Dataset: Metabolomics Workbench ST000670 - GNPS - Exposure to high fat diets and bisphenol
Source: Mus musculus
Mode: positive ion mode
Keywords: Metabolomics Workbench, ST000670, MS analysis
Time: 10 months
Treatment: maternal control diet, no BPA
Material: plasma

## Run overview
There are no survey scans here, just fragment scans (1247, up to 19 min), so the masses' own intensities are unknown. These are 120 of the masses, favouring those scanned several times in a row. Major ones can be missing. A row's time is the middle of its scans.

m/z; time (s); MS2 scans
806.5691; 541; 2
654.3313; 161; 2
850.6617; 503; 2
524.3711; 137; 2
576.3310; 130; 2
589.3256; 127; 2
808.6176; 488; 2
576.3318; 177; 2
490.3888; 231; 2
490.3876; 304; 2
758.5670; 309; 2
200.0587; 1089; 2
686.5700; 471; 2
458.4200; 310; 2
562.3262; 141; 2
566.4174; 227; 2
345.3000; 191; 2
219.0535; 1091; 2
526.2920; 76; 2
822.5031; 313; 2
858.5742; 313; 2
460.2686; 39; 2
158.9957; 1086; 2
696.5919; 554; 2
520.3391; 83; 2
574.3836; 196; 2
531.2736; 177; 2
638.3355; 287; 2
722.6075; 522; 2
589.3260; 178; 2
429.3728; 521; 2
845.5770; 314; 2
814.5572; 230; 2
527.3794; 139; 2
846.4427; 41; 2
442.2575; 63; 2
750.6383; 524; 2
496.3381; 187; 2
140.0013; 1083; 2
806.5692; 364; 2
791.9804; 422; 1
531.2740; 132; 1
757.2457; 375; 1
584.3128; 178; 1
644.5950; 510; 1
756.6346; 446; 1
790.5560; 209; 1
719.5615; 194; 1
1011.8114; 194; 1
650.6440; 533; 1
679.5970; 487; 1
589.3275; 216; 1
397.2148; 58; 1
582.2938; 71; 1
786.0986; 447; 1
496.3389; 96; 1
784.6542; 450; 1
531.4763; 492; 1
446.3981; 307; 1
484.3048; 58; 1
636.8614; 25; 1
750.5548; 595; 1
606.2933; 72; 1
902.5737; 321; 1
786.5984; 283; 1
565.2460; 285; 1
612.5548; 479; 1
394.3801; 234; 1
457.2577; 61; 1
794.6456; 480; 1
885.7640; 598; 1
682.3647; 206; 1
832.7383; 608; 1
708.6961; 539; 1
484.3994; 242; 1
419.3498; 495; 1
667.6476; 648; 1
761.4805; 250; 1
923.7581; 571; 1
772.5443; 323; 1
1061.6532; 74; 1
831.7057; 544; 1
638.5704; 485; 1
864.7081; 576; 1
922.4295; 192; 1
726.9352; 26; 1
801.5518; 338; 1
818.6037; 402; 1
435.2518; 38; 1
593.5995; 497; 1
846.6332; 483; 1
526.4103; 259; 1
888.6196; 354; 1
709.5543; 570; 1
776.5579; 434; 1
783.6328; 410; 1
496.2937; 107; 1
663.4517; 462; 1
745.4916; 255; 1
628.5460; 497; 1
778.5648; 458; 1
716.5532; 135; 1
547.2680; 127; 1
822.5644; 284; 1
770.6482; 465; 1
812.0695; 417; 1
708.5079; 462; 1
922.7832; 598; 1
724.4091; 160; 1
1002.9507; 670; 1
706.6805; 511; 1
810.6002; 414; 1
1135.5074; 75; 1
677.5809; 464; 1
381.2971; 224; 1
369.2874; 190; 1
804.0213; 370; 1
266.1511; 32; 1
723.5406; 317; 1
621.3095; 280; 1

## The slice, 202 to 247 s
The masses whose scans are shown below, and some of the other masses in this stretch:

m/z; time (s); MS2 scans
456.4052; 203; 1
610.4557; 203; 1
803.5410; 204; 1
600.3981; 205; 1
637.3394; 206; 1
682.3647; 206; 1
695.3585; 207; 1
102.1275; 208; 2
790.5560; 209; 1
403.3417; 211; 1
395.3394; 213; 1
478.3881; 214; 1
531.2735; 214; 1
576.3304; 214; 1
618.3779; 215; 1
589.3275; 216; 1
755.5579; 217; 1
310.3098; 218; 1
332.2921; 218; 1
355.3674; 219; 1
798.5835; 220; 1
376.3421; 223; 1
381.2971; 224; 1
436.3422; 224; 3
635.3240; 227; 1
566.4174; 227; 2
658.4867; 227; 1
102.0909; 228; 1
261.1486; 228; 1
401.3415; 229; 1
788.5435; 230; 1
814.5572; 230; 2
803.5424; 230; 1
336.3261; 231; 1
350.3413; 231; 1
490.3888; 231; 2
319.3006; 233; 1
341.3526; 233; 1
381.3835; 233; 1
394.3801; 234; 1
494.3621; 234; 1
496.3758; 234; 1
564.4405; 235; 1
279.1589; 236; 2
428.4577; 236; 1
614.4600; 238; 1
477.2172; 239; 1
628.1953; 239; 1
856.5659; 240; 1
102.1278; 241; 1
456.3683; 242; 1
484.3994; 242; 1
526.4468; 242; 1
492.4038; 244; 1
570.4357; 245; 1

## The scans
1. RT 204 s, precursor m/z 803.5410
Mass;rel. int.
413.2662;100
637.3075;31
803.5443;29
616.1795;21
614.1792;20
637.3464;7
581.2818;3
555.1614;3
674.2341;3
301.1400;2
Best ion formula, uncertain: C48H76NaO8+.

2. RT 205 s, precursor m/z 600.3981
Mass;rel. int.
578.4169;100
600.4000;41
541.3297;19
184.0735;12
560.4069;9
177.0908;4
The ion is C30H60NNaO7P+. Another ion of the same compound would help confirm this. Much of the strong signal is not assigned to this ion.

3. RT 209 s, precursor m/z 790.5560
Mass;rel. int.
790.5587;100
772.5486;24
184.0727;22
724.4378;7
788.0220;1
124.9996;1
The ion is C42H81NO10P+. Class: Glycerophospholipids.
Fragment ions:
m/z 790.5587 C42H81NO10P+ precursor
m/z 772.5486 C42H79NO9P+ (loss of H2O)
m/z 184.0727 C5H15NO4P+

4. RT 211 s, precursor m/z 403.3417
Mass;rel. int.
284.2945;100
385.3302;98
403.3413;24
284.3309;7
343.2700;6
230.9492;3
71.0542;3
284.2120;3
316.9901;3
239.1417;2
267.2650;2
Neutral losses: H2O to 385.3302. Ranked ion formulas (unconfirmed): C24H43N4O+ 0.31.

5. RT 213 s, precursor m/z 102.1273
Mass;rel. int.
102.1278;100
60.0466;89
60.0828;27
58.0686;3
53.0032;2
Best ion formula, uncertain: C6H16N+.

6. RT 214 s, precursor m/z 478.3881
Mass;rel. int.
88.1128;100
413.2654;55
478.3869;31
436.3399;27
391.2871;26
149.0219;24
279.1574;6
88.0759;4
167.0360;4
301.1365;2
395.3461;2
The ion is C29H52NO4+. A better scan would help confirm this.
Fragment ions:
m/z 478.3869 C29H52NO4+ precursor
m/z 436.3399 C26H46NO4+ (loss of C3H6)
m/z 391.2871 C24H39O4+ (loss of C5H13N)
m/z 279.1574 C16H23O4+
m/z 88.1128 C5H14N+
m/z 88.0759 C4H10NO+

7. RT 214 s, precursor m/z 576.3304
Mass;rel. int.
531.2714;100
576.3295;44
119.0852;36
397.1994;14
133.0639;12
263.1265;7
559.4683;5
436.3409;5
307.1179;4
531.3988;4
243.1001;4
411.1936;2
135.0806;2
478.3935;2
Neutral losses: C2H7N to 531.2714. Ranked ion formulas (unconfirmed): C28H51NO9P+ 0.56. If right, neutral C28H50NO9P, [M+H]+. Assuming C28H51NO9P+: assigned product ions: 531.2714 C26H44O9P+, 436.3409 C26H46NO4+, 397.1994 C17H34O8P+, 263.1265 C15H19O4+, 133.0639 C9H9O+, 119.0852 C9H11+.

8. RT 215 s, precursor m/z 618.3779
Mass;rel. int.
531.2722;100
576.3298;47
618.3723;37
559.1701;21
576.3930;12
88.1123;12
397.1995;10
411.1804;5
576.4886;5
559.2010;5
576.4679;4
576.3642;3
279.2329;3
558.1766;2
Neutral losses: C3H6 to 576.3298. Fragments with one fitting formula: 88.1123 C5H14N+.

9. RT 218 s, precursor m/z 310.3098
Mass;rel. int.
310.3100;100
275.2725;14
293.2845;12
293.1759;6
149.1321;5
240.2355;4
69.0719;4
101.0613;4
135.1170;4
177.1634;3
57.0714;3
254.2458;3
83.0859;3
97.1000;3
The ion is C20H40NO+.
Fragment ions:
m/z 310.3100 C20H40NO+ precursor
m/z 293.2845 C20H37O+ (loss of NH3)
m/z 275.2725 C20H35+ (loss of H2O + NH3)
m/z 149.1321 C11H17+
m/z 135.1170 C10H15+
m/z 83.0859 C6H11+

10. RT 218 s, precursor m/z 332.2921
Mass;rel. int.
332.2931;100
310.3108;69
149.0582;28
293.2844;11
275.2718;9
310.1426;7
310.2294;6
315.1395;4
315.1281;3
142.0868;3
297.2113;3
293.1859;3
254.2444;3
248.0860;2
Best ion formula, uncertain: C20H39NNaO+.

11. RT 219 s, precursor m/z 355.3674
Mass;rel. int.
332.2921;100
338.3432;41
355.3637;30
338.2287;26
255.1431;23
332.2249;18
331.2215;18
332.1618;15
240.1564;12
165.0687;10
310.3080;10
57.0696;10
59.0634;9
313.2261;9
Best ion formula, uncertain: C22H47N2O+. A better scan would help confirm this.

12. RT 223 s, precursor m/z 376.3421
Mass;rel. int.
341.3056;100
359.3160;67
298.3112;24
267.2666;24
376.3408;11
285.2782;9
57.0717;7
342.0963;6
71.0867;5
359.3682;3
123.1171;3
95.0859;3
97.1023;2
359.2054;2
The ion is C21H46NO4+. Class: Glycerolipids.
Fragment ions:
m/z 376.3408 C21H46NO4+ precursor
m/z 359.3160 C21H43O4+ (loss of NH3)
m/z 341.3056 C21H41O3+ (loss of H2O + NH3)
m/z 298.3112 C19H40NO+ (loss of C2H6O3)
m/z 285.2782 C18H37O2+ (loss of C3H9NO2)
m/z 267.2666 C18H35O+
m/z 71.0867 C5H11+

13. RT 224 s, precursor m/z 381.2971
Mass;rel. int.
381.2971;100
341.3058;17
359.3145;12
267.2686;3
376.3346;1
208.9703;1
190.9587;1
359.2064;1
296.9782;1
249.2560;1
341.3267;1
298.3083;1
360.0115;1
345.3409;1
A weak lead: MG 18:0, C21H42O4, [M+Na]+. Another ion of the same compound would help confirm this.
Fragment ions:
m/z 381.2971 C21H42NaO4+ precursor
m/z 341.3058 C21H41O3+ (loss of HNaO)
m/z 267.2686 C18H35O+

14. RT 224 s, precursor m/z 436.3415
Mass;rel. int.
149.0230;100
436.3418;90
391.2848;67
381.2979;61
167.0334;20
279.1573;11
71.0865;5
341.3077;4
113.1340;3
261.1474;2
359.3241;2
Ion C26H46NO4+, likely [M+NH4]+ of C26H42O4; structure open. Class: Benzene and substituted derivatives. A better scan would help confirm this.
Fragment ions:
m/z 436.3418 C26H46NO4+ precursor
m/z 391.2848 C24H39O4+ (loss of C2H7N)
m/z 381.2979 C23H41O4+ (loss of C3H5N)
m/z 279.1573 C16H23O4+
m/z 167.0334 C8H7O4+
m/z 149.0230 C8H5O3+
m/z 71.0865 C5H11+

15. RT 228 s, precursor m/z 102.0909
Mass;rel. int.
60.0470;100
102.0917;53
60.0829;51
Best ion formula, uncertain: C5H12NO+.

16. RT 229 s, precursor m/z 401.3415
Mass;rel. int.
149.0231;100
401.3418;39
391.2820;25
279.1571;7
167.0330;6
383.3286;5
The ion is C27H45O2+. Much of the strong signal is not assigned to this ion.

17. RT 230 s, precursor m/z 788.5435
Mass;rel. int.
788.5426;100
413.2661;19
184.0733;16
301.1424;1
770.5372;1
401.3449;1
Ion C42H79NO10P+, likely [M+H]+ of C42H78NO10P; structure open. Class: Glycerophospholipids.
Fragment ions:
m/z 788.5426 C42H79NO10P+ precursor
m/z 770.5372 C42H77NO9P+ (loss of H2O)
m/z 184.0733 C5H15NO4P+

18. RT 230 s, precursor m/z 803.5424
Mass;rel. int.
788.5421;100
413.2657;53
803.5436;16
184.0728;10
Best ion formula, uncertain: C48H76NaO8+. A better scan would help confirm this. Much of the strong signal is not assigned to this ion.

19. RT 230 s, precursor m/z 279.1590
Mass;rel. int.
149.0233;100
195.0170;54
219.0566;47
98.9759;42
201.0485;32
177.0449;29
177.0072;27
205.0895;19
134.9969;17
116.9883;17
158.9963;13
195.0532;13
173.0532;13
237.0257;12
The ion is C16H23O4+. Possibly formed in the source. Much of the strong signal is not assigned to this ion.

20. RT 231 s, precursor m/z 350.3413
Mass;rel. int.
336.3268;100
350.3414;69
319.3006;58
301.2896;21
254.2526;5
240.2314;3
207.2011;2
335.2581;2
Best ion formula, uncertain: C23H44NO+.
Ranked candidates for C23H43NO [M+H]+:
0.18 1-[2-(methylamino)-2-adamantyl]dodecan-2-ol, CCCCCCCCCCC(O)CC1(NC)C2CC3CC(C2)CC1C3
0.82 something else
Fragment ions:
m/z 350.3414 C23H44NO+ precursor
m/z 336.3268 C22H42NO+ (loss of CH2)
m/z 319.3006 C22H39O+ (loss of CH5N)
m/z 301.2896 C22H37+

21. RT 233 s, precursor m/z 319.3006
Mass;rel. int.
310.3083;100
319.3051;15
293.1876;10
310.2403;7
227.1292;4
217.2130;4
Best ion formula, uncertain: C22H39O+. Another ion of the same compound would help confirm this. Much of the strong signal is not assigned to this ion.

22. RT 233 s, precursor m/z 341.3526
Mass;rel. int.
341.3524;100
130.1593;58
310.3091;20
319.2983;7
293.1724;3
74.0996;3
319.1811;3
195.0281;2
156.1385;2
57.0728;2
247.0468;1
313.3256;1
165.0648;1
Ion C21H45N2O+, likely [M+H]+ of C21H44N2O; structure open. A better scan would help confirm this.
Ranked candidates for C21H44N2O [M+H]+:
0.37 1,1-dibutyl-3-dodecylurea, CCCCCCCCCCCCNC(=O)N(CCCC)CCCC
0.63 something else
Fragment ions:
m/z 341.3524 C21H45N2O+ precursor
m/z 310.3091 C20H40NO+ (loss of CH5N)
m/z 130.1593 C8H20N+

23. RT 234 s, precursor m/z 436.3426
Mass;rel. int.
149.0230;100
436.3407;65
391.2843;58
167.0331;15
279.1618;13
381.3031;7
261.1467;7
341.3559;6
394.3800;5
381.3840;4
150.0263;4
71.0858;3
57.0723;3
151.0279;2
Ion C26H46NO4+, likely [M+NH4]+ of C26H42O4; structure open. Class: Benzene and substituted derivatives.
Fragment ions:
m/z 436.3407 C26H46NO4+ precursor
m/z 391.2843 C24H39O4+ (loss of C2H7N)
m/z 167.0331 C8H7O4+
m/z 149.0230 C8H5O3+

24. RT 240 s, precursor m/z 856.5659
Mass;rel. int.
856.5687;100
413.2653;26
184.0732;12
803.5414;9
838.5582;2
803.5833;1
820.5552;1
Best ion formula, uncertain: C46H83NO11P+.
Fragment ions:
m/z 856.5687 C46H83NO11P+ precursor
m/z 838.5582 C46H81NO10P+ (loss of H2O)
m/z 803.5414 C43H80O11P+ (loss of C3H3N)
m/z 413.2653 C19H42O7P+
m/z 184.0732 C5H15NO4P+

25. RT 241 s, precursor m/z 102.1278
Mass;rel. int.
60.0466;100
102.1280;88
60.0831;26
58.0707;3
Best ion formula, uncertain: C6H16N+. Much of the strong signal is not assigned to this ion.

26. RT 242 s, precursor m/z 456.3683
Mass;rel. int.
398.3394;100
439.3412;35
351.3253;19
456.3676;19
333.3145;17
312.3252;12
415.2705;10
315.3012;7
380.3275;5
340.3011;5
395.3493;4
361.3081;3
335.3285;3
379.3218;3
Best ion formula, uncertain: C26H50NO5+.
Fragment ions:
m/z 456.3676 C26H50NO5+ precursor
m/z 439.3412 C26H47O5+ (loss of NH3)
m/z 351.3253 C23H43O2+
m/z 340.3011 C24H38N+
m/z 333.3145 C23H41O+
m/z 312.3252 C20H42NO+

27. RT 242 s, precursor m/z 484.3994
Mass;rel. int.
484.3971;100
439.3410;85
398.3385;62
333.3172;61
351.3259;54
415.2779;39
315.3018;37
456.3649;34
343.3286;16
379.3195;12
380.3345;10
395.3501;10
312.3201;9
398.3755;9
Neutral losses: C2H7N to 439.3410. Ranked ion formulas (unconfirmed): C28H54NO5+ 0.50. Assuming C28H54NO5+: fragment formulas: 439.3410 C26H47O5+, 395.3501 C25H47O3+, 379.3195 C24H43O3+, 351.3259 C23H43O2+, 333.3172 C23H41O+.

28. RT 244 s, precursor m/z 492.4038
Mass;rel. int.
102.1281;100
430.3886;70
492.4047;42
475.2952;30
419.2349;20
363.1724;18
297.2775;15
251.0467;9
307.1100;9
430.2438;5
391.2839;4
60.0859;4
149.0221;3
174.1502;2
Best ion formula, uncertain: C30H54NO4+. A better scan would help confirm this.

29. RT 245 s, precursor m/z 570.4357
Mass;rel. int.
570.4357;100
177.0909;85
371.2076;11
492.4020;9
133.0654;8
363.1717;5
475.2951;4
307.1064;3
Ranked ion formulas (unconfirmed): C32H60NO7+ 0.40.

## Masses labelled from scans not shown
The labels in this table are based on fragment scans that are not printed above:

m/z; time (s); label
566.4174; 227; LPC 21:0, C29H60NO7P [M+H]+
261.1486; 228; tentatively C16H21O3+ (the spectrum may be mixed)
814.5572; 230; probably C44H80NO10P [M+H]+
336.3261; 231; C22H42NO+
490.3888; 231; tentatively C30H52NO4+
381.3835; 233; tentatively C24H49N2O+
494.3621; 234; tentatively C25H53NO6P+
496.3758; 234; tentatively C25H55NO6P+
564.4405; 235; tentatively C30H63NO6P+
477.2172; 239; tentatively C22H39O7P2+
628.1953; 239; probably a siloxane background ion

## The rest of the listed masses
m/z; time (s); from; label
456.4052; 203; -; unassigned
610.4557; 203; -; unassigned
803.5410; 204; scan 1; tentatively C48H76NaO8+
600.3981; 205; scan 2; probably C30H60NNaO7P+ (the spectrum may be mixed)
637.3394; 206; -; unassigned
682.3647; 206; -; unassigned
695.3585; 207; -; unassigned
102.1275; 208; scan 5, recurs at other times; tentatively C6H16N+ (perhaps background, or a peak's tail)
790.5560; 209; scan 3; C42H81NO10P+
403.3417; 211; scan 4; unassigned
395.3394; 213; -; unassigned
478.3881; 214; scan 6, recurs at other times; probably C29H52NO4+ (perhaps background, or a peak's tail)
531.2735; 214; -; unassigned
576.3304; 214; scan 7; unassigned
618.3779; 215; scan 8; unassigned
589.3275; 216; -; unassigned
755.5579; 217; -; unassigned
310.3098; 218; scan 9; C20H40NO+
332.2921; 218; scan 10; tentatively C20H39NNaO+
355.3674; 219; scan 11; tentatively C22H47N2O+
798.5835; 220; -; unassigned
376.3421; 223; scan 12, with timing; probably [M+NH4]+ of the molecule that gives 381.2971 (tentatively MG 18:0)
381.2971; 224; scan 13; tentatively MG 18:0, C21H42O4 [M+Na]+
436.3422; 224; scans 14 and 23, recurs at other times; probably C26H42O4 [M+NH4]+ (perhaps background, or a peak's tail)
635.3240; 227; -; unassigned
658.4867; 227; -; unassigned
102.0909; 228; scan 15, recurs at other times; tentatively C5H12NO+ (perhaps background, or a peak's tail)
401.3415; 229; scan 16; probably C27H45O2+ (the spectrum may be mixed)
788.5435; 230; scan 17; probably C42H78NO10P [M+H]+
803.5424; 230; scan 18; tentatively C48H76NaO8+ (the spectrum may be mixed)
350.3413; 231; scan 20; tentatively C23H44NO+
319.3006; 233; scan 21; tentatively C22H39O+ (the spectrum may be mixed)
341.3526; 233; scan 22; probably C21H44N2O [M+H]+
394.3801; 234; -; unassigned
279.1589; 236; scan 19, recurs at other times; probably C16H23O4+ (the spectrum may be mixed) (perhaps background, or a peak's tail)
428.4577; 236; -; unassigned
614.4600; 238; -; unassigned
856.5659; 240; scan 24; tentatively C46H83NO11P+
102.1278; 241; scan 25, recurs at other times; tentatively C6H16N+ (the spectrum may be mixed) (perhaps background, or a peak's tail)
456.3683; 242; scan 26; tentatively C26H50NO5+
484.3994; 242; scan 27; unassigned
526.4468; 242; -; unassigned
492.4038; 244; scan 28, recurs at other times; tentatively C30H54NO4+ (perhaps background, or a peak's tail)
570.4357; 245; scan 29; unassigned

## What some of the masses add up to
- At 224 s, 2 masses probably come from one molecule, tentatively MG 18:0 (C21H42O4): 381.2971 [M+Na]+ and 376.3421 [M+NH4]+.